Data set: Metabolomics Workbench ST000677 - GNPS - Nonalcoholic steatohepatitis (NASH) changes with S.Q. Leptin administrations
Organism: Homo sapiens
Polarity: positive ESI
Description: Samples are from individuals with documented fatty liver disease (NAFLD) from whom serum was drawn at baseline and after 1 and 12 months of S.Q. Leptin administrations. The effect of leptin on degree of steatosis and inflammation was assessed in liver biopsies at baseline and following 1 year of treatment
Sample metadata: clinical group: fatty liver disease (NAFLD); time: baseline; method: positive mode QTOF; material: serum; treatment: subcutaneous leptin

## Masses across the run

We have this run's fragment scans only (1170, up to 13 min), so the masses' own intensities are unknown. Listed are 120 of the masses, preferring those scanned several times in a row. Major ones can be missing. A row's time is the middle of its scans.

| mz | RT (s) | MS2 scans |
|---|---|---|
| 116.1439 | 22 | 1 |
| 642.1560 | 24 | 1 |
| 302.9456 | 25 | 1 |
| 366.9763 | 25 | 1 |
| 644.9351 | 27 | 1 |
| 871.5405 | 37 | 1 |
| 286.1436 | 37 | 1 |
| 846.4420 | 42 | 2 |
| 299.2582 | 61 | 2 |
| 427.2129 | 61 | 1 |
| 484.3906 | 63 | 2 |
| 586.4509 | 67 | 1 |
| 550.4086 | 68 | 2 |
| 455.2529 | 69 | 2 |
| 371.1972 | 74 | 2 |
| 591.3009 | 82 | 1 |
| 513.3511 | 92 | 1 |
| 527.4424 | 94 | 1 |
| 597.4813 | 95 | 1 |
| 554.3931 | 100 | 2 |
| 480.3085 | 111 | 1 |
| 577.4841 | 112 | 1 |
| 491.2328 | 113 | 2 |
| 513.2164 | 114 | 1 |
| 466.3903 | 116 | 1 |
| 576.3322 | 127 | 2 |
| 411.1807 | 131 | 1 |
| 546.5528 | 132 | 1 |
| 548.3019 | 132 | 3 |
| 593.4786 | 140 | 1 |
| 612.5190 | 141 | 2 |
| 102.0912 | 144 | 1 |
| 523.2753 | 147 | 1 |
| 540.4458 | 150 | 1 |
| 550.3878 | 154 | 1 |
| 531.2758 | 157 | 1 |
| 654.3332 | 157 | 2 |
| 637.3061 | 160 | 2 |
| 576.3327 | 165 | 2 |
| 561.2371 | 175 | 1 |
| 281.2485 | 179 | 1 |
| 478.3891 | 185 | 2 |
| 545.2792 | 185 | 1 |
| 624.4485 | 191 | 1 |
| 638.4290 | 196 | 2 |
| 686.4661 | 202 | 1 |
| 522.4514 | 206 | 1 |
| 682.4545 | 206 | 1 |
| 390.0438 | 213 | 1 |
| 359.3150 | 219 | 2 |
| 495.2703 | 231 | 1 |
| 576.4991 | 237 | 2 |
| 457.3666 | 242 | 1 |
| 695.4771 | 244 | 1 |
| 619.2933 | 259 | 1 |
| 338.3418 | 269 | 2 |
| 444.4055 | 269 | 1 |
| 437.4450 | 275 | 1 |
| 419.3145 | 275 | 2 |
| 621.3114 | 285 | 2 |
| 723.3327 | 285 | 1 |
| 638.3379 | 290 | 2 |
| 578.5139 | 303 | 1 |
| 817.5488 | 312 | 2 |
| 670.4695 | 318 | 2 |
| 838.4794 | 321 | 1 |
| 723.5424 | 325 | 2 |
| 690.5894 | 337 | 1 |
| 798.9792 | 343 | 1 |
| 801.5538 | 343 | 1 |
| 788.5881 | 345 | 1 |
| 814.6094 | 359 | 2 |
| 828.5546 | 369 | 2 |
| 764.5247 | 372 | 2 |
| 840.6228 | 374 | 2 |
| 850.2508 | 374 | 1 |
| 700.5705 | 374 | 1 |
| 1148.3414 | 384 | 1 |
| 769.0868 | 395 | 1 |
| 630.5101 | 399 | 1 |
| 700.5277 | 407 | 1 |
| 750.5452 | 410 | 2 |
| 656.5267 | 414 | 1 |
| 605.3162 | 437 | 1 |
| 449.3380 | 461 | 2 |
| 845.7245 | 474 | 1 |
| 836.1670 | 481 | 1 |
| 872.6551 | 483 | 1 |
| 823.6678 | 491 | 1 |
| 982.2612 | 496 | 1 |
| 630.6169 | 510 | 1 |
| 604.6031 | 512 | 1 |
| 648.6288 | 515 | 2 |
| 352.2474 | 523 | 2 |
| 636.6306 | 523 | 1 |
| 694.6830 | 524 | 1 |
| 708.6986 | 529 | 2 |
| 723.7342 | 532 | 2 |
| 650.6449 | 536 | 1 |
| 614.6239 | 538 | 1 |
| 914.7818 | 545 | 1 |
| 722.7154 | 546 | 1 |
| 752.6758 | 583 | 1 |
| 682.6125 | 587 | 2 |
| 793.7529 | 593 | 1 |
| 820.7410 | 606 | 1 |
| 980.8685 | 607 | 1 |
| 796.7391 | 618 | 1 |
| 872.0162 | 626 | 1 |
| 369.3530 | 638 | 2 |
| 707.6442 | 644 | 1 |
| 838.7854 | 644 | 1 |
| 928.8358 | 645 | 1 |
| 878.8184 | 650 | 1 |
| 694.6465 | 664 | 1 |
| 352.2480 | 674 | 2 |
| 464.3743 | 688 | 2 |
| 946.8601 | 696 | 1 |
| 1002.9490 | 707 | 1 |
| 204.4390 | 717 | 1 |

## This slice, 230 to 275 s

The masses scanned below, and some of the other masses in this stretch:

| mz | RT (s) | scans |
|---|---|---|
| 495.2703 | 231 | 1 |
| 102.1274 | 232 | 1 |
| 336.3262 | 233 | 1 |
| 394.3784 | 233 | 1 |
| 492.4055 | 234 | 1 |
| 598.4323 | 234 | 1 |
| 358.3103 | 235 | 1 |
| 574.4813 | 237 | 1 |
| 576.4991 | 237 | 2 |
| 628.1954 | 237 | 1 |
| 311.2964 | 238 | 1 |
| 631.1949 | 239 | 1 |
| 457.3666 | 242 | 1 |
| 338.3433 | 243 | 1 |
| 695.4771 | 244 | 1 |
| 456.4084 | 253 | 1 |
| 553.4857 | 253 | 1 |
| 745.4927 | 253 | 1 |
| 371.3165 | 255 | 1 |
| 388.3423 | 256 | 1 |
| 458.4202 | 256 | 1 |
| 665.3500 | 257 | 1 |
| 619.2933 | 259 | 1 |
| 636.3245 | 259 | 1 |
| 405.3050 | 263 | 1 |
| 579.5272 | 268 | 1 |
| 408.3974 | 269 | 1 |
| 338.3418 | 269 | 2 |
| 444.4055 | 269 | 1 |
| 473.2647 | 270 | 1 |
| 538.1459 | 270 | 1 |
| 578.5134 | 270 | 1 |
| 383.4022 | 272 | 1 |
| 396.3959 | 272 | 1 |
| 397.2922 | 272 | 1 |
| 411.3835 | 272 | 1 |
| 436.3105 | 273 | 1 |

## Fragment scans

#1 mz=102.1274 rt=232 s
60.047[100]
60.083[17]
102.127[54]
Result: Ion formula probably C6H16N+.

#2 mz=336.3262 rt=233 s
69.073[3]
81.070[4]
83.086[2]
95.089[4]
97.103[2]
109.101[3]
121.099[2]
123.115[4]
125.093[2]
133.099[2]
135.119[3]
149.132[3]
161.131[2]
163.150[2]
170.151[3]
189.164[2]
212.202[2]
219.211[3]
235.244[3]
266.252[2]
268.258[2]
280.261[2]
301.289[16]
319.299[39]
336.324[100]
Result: Ion formula C22H42NO+; adduct and structure open.
Peaks:
- 81.070 C6H9+
- 83.086 C6H11+
- 109.101 C8H13+
- 149.132 C11H17+ (C11H25NO lost)
- 212.202 C13H26NO+ (C9H16 lost)
- 219.211 C16H27+ (C6H15NO lost)
- 301.289 C22H37+ (H2O + NH3 lost)
- 319.299 C22H39O+ (NH3 lost)
- 336.324 precursor

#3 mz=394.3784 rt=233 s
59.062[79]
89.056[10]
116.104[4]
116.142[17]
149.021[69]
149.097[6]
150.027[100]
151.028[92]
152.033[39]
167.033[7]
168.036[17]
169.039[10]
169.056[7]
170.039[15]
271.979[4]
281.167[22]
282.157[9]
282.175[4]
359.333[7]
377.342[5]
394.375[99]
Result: Low-mass fragments fit 149.097 C10H13O+, 116.142 C7H18N+. Formula: undetermined. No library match.

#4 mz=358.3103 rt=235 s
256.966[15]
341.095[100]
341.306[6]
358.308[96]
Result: Ion formula C22H41NNaO+; adduct and structure open. Another ion of the same compound would help confirm this.

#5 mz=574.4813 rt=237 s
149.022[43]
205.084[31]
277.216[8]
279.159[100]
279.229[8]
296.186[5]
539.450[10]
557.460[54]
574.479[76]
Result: Ion formula probably C36H64NO4+.
Peaks:
- 149.022 C8H5O3+
- 277.216 C18H29O2+
- 279.159 C16H23O4+
- 296.186 C16H26NO4+
- 539.450 C36H59O3+ (H2O + NH3 lost)
- 557.460 C36H61O4+ (NH3 lost)
- 574.479 precursor

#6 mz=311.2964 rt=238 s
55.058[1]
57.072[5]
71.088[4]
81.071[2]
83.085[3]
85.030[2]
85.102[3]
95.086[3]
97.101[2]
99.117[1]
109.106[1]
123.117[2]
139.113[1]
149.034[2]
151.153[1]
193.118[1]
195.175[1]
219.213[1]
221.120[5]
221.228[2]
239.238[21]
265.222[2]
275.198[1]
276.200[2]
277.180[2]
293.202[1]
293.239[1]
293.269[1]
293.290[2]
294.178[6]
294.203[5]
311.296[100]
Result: Ion formula probably C20H39O2+. A better scan would help confirm this.

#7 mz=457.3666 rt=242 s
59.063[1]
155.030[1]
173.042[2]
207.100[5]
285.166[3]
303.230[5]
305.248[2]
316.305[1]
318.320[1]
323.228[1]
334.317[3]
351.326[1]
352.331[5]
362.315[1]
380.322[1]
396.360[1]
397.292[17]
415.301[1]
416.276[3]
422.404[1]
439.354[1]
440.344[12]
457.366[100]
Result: Ion formula probably C28H50NaO3+. Another ion of the same compound would help confirm this.

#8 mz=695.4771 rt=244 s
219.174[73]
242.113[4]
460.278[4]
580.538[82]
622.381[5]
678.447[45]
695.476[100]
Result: Ion formula probably C40H63N4O6+.
Peaks:
- 219.174 C15H23O+
- 242.113 C10H16N3O4+
- 460.278 C25H38N3O5+
- 622.381 C36H52N3O6+ (C4H11N lost)
- 678.447 C40H60N3O6+ (NH3 lost)
- 695.476 precursor

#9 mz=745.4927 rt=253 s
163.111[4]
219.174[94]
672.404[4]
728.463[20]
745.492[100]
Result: Tentatively CC(C)(C)c1cc(Cn2c(=O)n(Cc3cc(C(C)(C)C)c(O)c(C(C)(C)C)c3)c(=O)n(Cc3cc(C(C)(C)C)c(O)c(C(C)(C)C)c3)c2=O)ccc1O (C44H61N3O6, [M+NH4]+). Class: Benzene and substituted derivatives.
Peaks:
- 163.111 C11H15O+
- 219.174 C15H23O+
- 672.404 C40H54N3O6+ (C4H11N lost)
- 728.463 C44H62N3O6+ (NH3 lost)
- 745.492 precursor
Ranked candidates for C44H61N3O6 [M+NH4]+:
- 0.67 CC(C)(C)c1cc(Cn2c(=O)n(Cc3cc(C(C)(C)C)c(O)c(C(C)(C)C)c3)c(=O)n(Cc3cc(C(C)(C)C)c(O)c(C(C)(C)C)c3)c2=O)ccc1O
- 0.33 not listed

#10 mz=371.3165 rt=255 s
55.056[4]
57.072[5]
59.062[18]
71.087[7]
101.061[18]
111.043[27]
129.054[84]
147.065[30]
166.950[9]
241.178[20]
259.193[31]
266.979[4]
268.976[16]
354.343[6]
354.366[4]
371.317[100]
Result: Ion formula C22H43O4+; adduct and structure open. Another ion of the same compound would help confirm this.
Peaks:
- 101.061 C5H9O2+
- 111.043 C6H7O2+
- 129.054 C6H9O3+
- 147.065 C6H11O4+
- 371.317 precursor

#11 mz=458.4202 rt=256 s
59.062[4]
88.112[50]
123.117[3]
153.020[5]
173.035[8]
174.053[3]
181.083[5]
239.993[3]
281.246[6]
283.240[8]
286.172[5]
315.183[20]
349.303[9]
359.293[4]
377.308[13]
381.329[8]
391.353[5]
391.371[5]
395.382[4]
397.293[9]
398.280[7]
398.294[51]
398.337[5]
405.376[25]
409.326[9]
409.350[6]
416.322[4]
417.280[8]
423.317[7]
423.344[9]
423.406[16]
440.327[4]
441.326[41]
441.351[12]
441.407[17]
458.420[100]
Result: Low-mass fragments fit 123.117 C9H15+, 88.112 C5H14N+. Formula: undetermined. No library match.

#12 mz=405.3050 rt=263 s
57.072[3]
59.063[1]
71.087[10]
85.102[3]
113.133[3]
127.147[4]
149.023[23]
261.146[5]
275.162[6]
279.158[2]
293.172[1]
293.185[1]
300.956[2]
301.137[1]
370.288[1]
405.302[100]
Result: Low-mass fragments fit 127.147 C9H19+, 113.133 C8H17+, 85.102 C6H13+. Formula: undetermined. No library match.

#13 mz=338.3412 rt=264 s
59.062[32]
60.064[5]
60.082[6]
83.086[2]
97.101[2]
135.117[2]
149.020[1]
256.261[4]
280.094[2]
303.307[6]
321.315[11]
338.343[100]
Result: Ion formula C22H44NO+; adduct and structure open.

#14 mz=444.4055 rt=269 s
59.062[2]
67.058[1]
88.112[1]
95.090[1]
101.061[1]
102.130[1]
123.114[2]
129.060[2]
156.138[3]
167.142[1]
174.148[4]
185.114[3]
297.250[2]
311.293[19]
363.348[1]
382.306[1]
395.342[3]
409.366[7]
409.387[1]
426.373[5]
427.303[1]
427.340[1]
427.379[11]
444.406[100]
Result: Ion formula probably C26H54NO4+. Class: Fatty Acyls.
Peaks:
- 156.138 C9H18NO+
- 174.148 C9H20NO2+
- 311.293 C20H39O2+ (C6H15NO2 lost)
- 409.366 C26H49O3+ (H2O + NH3 lost)
- 427.379 C26H51O4+ (NH3 lost)
- 444.406 precursor

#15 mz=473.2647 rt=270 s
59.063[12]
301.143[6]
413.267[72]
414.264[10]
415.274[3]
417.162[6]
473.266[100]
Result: Formula candidates: C26H37N2O6+, score 0.11. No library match.

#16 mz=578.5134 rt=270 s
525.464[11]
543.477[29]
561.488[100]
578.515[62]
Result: C36H68NO4+; most likely C36H64O4 as [M+NH4]+. No structure assigned. Class: Fatty Acyls.
Peaks:
- 525.464 C36H61O2+ (2 H2O + NH3 lost)
- 543.477 C36H63O3+ (H2O + NH3 lost)
- 561.488 C36H65O4+ (NH3 lost)
- 578.515 precursor

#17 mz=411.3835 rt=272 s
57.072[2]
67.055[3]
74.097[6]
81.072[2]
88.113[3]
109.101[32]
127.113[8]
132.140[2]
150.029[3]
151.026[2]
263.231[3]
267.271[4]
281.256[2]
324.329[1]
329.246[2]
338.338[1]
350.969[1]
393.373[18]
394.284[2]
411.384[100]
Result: Ion formula C26H51O3+; adduct and structure open. Another ion of the same compound would help confirm this.
Peaks:
- 67.055 C5H7+
- 109.101 C8H13+
- 393.373 C26H49O2+ (H2O lost)
- 411.384 precursor

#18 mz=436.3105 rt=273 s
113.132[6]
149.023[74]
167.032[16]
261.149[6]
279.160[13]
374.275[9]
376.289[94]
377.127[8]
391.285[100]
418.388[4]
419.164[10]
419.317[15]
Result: Neutral losses: C2H4O2 to 376.289. Low-mass fragments fit 113.132 C8H17+. Formula candidates: C22H46NO5S+, score 0.37. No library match.

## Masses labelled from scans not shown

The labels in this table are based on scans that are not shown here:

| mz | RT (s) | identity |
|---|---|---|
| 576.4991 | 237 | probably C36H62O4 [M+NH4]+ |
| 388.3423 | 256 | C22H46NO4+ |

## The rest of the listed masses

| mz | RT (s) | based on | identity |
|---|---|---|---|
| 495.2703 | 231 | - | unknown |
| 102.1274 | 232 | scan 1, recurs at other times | tentatively C6H16N+ (perhaps background, or a peak's tail) |
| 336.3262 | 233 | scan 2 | C22H42NO+ |
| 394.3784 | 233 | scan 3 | unknown |
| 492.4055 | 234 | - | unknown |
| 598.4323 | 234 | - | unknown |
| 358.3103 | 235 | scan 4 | probably C22H41NNaO+ |
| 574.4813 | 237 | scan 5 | tentatively C36H64NO4+ |
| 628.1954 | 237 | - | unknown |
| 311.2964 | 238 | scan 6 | tentatively C20H39O2+ |
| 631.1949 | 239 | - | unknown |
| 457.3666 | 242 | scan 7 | tentatively C28H50NaO3+ |
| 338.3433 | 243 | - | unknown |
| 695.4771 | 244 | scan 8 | tentatively C40H63N4O6+ |
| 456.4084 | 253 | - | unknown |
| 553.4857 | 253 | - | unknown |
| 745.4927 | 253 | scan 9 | tentatively CC(C)(C)c1cc(Cn2c(=O)n(Cc3cc(C(C)(C)C)c(O)c(C(C)(C)C)c3)c(=O)n(Cc3cc(C(C)(C)C)c(O)c(C(C)(C)C)c3)c2=O)ccc1O, C44H61N3O6 [M+NH4]+, usually a lab contaminant |
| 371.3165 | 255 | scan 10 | probably C22H43O4+ |
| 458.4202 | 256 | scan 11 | unknown |
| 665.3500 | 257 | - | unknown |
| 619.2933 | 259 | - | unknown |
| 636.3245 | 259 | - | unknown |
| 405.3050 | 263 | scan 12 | unknown |
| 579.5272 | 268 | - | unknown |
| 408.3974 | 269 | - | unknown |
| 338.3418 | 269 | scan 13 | probably C22H44NO+ |
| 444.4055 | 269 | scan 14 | tentatively C26H54NO4+ |
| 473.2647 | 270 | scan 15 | unknown |
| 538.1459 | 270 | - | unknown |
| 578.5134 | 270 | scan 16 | probably C36H64O4 [M+NH4]+ |
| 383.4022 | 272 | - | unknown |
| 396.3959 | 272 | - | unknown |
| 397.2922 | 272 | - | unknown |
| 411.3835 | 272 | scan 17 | probably C26H51O3+ |
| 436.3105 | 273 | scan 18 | unknown |